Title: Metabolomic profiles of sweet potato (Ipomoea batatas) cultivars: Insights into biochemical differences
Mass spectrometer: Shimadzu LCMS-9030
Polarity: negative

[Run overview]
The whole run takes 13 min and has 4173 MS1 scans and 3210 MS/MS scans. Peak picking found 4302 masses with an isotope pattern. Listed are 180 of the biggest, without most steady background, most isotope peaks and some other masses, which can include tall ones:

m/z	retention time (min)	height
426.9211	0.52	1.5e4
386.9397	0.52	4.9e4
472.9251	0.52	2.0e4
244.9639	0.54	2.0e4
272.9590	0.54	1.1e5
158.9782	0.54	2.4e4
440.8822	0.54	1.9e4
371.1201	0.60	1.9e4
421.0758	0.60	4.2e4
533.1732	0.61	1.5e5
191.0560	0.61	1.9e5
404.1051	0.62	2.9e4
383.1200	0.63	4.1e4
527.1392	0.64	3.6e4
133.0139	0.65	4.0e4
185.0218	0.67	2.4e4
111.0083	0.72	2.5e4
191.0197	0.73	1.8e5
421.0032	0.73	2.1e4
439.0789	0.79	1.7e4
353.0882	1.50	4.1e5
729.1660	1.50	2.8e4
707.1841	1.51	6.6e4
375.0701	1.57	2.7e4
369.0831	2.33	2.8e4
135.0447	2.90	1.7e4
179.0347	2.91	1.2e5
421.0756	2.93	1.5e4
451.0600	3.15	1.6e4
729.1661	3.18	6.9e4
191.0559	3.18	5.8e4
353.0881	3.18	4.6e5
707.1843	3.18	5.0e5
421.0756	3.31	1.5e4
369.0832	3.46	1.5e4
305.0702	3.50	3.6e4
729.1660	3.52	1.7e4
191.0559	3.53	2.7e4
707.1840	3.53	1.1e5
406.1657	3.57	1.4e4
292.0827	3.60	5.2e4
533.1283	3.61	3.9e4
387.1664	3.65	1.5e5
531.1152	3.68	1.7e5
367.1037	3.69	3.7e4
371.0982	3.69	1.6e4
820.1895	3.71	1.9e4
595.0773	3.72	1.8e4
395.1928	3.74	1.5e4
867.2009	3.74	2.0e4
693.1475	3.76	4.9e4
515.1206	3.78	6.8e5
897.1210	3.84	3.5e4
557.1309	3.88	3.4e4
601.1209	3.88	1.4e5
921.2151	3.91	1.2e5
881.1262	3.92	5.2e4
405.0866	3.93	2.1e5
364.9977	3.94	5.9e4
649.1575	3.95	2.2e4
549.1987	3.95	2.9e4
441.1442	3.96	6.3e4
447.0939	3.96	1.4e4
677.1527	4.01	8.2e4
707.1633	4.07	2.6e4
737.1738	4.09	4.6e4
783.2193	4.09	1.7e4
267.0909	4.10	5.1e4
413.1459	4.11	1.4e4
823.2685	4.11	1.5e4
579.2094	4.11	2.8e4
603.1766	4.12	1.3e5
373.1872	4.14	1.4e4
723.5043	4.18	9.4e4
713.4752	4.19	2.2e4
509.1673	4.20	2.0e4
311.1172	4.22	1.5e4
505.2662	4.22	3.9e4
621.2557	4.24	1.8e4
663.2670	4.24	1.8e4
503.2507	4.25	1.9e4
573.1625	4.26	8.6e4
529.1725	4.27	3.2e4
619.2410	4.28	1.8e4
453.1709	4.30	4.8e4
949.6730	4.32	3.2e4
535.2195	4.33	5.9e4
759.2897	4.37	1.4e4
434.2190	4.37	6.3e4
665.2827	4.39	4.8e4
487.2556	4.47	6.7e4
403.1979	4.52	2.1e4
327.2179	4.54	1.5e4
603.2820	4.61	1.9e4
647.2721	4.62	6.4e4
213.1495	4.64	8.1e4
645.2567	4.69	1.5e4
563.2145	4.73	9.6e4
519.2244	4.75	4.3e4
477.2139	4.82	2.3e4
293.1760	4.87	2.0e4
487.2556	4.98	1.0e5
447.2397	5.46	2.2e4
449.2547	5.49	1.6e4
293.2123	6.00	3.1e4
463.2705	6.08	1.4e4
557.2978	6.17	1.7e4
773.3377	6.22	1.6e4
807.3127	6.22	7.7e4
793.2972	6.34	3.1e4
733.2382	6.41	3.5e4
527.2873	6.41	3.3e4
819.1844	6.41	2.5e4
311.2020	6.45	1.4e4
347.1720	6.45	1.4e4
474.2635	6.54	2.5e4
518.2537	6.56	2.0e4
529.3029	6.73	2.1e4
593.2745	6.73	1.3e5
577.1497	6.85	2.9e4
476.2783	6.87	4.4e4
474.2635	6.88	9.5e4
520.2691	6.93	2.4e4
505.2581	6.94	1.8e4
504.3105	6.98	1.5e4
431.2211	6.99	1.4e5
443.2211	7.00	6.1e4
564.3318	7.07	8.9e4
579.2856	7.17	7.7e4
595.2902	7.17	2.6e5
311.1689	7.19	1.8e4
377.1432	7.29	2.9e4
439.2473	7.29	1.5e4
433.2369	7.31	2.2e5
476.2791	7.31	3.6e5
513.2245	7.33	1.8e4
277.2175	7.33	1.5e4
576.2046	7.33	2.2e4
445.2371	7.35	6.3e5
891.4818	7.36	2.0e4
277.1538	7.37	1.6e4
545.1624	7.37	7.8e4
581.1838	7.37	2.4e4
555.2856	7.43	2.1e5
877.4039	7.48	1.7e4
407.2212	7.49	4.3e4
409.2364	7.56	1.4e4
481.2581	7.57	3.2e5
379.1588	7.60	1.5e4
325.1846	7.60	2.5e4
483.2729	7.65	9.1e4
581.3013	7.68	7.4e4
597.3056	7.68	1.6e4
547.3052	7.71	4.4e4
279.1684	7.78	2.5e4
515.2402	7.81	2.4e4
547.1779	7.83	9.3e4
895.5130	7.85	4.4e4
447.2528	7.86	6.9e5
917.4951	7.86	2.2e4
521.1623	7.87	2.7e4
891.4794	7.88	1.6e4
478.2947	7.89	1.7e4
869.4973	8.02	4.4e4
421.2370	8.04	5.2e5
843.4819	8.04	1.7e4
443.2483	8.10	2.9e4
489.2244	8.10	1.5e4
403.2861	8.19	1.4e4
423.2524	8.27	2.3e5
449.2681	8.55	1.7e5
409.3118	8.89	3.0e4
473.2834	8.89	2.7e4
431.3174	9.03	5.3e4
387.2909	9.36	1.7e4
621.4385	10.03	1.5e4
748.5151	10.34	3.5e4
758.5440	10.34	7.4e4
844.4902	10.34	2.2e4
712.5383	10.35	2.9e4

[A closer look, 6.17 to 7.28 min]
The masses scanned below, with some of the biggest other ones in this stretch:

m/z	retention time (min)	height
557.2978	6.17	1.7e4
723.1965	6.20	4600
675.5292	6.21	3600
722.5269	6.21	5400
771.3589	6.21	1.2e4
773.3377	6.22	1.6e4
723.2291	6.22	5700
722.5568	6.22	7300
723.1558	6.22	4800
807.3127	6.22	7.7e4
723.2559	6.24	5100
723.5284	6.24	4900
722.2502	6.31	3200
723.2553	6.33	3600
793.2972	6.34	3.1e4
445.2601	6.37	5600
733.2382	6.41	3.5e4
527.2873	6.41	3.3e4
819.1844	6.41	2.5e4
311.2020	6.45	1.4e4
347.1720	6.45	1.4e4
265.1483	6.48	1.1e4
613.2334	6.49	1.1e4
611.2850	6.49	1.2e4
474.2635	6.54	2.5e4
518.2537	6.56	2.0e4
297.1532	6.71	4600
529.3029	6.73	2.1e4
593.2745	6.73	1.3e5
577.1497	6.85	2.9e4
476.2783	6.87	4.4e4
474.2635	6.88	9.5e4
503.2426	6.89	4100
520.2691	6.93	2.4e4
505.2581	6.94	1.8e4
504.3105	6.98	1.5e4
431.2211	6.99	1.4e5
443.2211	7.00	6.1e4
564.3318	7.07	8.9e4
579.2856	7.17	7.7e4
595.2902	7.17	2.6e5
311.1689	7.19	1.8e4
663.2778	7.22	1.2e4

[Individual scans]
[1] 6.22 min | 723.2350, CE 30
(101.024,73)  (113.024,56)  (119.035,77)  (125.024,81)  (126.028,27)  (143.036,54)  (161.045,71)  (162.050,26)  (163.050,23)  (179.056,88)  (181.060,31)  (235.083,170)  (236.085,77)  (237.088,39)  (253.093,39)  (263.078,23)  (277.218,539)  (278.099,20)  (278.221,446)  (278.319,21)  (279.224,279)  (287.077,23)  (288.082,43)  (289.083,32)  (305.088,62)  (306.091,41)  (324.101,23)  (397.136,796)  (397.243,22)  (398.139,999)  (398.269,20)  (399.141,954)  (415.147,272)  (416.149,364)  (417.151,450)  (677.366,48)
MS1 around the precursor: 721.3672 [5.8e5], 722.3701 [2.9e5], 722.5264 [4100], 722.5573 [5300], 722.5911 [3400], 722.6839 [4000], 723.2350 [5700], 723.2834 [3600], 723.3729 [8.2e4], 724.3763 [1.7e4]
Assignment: Fragments with one fitting formula: 113.024 C5H5O3-, 101.024 C4H5O3-. The spectrum may be mixed.

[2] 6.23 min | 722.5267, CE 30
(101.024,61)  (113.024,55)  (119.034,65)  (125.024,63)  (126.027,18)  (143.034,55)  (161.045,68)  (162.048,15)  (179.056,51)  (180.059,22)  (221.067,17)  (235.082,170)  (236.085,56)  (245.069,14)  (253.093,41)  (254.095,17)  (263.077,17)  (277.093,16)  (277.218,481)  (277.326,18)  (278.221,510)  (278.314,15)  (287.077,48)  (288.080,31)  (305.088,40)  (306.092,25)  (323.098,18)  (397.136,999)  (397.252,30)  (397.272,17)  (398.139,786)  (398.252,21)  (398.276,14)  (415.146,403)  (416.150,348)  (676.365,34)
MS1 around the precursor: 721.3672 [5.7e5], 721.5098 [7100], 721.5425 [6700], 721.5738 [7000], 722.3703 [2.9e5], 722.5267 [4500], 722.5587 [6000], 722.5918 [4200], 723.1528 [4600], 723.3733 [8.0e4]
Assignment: Fragments with one fitting formula: 113.024 C5H5O3-, 101.024 C4H5O3-. The spectrum may be mixed.

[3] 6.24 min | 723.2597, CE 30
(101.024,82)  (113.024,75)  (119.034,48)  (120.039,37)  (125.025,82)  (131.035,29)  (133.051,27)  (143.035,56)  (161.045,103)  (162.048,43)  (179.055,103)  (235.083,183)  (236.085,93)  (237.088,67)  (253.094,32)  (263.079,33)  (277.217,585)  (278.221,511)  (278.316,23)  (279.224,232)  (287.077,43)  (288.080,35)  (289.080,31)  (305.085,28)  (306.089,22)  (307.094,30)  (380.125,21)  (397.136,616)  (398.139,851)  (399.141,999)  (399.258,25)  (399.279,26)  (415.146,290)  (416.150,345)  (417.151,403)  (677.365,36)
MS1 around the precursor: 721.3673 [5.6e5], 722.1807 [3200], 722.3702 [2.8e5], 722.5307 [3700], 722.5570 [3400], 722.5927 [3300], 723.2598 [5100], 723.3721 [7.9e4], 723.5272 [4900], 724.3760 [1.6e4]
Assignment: Fragments with one fitting formula: 125.025 C6H5O3-, 113.024 C5H5O3-, 101.024 C4H5O3-. The spectrum may be mixed.

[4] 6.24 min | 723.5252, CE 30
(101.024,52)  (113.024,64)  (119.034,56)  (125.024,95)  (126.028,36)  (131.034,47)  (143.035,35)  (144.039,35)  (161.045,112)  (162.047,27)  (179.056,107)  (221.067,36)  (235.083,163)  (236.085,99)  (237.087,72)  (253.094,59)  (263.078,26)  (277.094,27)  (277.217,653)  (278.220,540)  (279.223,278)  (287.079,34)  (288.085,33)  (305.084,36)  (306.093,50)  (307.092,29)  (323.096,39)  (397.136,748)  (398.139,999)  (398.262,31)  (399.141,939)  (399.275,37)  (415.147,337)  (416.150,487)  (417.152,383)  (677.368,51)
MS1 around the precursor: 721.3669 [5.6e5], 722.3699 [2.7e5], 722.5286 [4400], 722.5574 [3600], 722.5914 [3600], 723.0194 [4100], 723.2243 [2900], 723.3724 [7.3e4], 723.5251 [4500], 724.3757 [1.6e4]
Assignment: Fragments with one fitting formula: 113.024 C5H5O3-, 101.024 C4H5O3-. The spectrum may be mixed.

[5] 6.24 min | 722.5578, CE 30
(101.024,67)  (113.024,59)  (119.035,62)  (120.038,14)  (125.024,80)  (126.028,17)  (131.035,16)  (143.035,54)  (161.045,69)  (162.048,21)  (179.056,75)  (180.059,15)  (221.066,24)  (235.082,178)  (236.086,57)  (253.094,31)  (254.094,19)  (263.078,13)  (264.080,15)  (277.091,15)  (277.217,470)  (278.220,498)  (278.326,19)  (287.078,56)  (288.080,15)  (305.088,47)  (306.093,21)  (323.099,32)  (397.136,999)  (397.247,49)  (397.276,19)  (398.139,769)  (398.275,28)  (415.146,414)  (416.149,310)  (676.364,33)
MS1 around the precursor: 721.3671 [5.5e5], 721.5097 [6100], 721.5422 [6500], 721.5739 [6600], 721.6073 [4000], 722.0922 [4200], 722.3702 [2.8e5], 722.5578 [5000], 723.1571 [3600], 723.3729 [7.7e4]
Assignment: Reads as multiply charged ion. Another ion of the same compound would help confirm this. Confidence 0.90. The spectrum may be mixed.

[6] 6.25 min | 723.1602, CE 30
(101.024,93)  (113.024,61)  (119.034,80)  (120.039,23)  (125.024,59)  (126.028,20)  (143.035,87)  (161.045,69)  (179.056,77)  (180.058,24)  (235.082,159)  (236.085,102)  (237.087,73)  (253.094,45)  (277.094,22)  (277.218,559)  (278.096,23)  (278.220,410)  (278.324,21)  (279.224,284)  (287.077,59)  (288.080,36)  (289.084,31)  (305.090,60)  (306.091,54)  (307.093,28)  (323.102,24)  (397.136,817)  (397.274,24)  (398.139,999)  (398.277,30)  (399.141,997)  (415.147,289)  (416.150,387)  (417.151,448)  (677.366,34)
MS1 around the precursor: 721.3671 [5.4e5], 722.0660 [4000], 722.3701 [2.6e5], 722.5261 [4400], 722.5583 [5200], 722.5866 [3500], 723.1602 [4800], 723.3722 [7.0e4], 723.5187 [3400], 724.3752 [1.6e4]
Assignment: Fragments with one fitting formula: 113.024 C5H5O3-, 101.024 C4H5O3-. The spectrum may be mixed.

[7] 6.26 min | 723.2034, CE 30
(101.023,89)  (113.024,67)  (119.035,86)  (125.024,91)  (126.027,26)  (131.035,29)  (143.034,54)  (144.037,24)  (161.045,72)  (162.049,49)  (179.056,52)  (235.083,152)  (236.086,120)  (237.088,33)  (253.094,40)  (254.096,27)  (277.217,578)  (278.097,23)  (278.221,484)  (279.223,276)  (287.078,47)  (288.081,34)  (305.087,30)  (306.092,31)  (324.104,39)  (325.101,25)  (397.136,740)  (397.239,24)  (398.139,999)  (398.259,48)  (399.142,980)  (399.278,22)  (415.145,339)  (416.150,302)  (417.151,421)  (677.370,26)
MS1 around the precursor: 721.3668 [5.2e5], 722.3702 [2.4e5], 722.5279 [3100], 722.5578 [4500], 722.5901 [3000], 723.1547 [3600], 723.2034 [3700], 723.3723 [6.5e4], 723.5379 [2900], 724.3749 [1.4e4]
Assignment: Fragments with one fitting formula: 113.024 C5H5O3-, 101.023 C4H5O3-. The spectrum may be mixed.

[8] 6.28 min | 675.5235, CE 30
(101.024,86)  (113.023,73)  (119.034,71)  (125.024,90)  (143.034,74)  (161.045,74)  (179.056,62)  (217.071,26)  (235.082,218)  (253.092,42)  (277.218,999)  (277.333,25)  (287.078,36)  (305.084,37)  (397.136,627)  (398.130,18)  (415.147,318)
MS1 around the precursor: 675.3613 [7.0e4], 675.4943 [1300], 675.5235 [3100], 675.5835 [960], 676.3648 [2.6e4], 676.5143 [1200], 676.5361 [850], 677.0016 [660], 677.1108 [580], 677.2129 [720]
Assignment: Fragments with one fitting formula: 113.023 C5H5O3-, 101.024 C4H5O3-. The spectrum may be mixed.

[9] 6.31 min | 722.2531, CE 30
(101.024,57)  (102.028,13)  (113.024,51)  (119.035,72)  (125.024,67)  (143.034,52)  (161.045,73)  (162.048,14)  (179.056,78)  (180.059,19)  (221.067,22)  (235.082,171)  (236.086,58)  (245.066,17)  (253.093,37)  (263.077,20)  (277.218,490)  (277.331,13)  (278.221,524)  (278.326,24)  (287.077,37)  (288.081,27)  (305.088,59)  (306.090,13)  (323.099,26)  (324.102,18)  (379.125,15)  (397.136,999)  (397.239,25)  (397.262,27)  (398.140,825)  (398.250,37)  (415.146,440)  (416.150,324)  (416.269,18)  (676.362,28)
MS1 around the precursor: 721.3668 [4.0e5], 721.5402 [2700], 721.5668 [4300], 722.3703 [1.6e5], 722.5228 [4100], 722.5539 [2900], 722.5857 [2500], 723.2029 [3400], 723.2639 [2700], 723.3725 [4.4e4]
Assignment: Fragments with one fitting formula: 113.024 C5H5O3-, 101.024 C4H5O3-. The spectrum may be mixed.

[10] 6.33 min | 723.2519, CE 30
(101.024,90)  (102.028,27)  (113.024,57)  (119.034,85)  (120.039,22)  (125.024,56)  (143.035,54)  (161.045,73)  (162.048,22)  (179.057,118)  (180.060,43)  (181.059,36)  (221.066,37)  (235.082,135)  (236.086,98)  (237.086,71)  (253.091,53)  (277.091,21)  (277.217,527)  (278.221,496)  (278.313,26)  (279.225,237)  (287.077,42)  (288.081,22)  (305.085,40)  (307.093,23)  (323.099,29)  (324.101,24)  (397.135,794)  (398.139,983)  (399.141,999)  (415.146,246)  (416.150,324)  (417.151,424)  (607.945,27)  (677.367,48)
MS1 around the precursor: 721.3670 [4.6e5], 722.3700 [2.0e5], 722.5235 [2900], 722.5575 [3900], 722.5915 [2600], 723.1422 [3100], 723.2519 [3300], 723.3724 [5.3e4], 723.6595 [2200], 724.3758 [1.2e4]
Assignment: Fragments with one fitting formula: 113.024 C5H5O3-, 101.024 C4H5O3-. The spectrum may be mixed.

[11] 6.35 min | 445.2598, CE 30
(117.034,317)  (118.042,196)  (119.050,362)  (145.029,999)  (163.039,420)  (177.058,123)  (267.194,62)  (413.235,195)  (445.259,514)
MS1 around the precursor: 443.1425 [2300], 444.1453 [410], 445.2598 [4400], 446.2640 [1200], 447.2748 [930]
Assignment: C26H37O6-; most likely C26H38O6 as [M-H]-. No structure assigned. Confidence 0.97.
Fragment ions: m/z 445.259 C26H37O6- (precursor) | m/z 413.235 C25H33O5- (loss of CH4O) | m/z 163.039 C9H7O3- | m/z 145.029 C9H5O2- | m/z 119.050 C8H7O- | m/z 118.042 C8H6O-• | m/z 117.034 C8H5O-

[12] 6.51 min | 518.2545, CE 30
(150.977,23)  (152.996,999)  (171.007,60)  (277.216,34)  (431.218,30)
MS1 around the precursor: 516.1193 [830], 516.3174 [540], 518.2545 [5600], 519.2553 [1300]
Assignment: Ion formula C24H41NO9P-; adduct and structure open. Confidence 1.00.
Fragment ions: m/z 171.007 C3H8O6P- | m/z 152.996 C3H6O5P-

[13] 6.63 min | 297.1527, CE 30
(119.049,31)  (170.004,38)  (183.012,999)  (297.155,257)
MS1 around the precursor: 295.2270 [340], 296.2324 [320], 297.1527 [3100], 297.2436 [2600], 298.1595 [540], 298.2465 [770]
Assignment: C16H25O3S-; most likely C16H26O3S as [M-H]-. No structure assigned. Confidence 0.91.
Fragment ions: m/z 297.155 C16H25O3S- (precursor) | m/z 183.012 C8H7O3S- (loss of C8H18)

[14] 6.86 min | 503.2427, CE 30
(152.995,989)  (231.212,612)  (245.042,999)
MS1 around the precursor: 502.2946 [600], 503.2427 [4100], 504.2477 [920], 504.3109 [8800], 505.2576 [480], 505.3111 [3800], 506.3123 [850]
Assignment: A weak lead: LPG 18:4, C24H41O9P, [M-H]-. Confidence 0.60.
Fragment ions: m/z 245.042 C6H14O8P- | m/z 231.212 C17H27- | m/z 152.995 C3H6O5P-

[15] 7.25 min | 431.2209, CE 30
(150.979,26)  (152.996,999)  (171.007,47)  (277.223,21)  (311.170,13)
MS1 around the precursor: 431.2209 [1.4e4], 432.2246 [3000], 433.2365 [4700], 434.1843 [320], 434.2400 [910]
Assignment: C21H36O7P-; most likely C21H37O7P as [M-H]-. No structure assigned. Confidence 0.99.
Fragment ions: m/z 171.007 C3H8O6P- | m/z 152.996 C3H6O5P-

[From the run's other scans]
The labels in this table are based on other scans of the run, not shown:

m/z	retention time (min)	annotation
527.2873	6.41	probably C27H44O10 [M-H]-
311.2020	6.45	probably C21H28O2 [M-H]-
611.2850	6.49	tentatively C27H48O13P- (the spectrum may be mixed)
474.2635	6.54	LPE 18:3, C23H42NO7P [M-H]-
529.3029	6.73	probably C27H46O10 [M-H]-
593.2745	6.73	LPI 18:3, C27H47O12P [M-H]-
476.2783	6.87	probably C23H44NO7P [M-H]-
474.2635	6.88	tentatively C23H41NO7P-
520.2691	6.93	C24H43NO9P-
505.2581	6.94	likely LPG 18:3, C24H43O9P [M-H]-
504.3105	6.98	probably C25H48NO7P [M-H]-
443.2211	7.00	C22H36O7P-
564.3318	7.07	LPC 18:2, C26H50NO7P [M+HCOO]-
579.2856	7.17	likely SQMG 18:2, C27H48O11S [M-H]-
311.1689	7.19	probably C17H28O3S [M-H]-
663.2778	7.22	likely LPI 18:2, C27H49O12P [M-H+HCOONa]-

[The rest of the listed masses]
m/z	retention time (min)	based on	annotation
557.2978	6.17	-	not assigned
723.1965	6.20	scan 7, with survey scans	probably an isotope peak of 722.6852
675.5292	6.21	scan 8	not assigned
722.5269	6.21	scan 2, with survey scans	probably an isotope peak of 722.1825
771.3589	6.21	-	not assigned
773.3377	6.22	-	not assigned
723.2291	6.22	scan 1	not assigned
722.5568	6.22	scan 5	probably a multiply charged ion
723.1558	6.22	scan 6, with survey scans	probably an isotope peak of 722.8132
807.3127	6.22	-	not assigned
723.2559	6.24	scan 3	not assigned
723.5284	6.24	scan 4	not assigned
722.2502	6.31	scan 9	not assigned
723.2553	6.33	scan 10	not assigned
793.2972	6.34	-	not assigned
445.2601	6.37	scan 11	probably C26H38O6 [M-H]-
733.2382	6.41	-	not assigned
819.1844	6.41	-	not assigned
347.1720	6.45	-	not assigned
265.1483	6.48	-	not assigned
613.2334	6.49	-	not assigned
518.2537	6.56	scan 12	C24H41NO9P-
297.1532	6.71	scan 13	probably C16H26O3S [M-H]-
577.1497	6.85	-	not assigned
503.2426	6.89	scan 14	tentatively LPG 18:4, C24H41O9P [M-H]-
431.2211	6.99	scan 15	probably C21H37O7P [M-H]-
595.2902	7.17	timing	probably [M-H]- of the molecule that gives 663.2778 (likely LPI 18:2)

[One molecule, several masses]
- At 7.22 min, 2 masses probably come from one molecule, likely LPI 18:2 (C27H49O12P): 663.2778 [M-H+HCOONa]- and 595.2902 [M-H]-.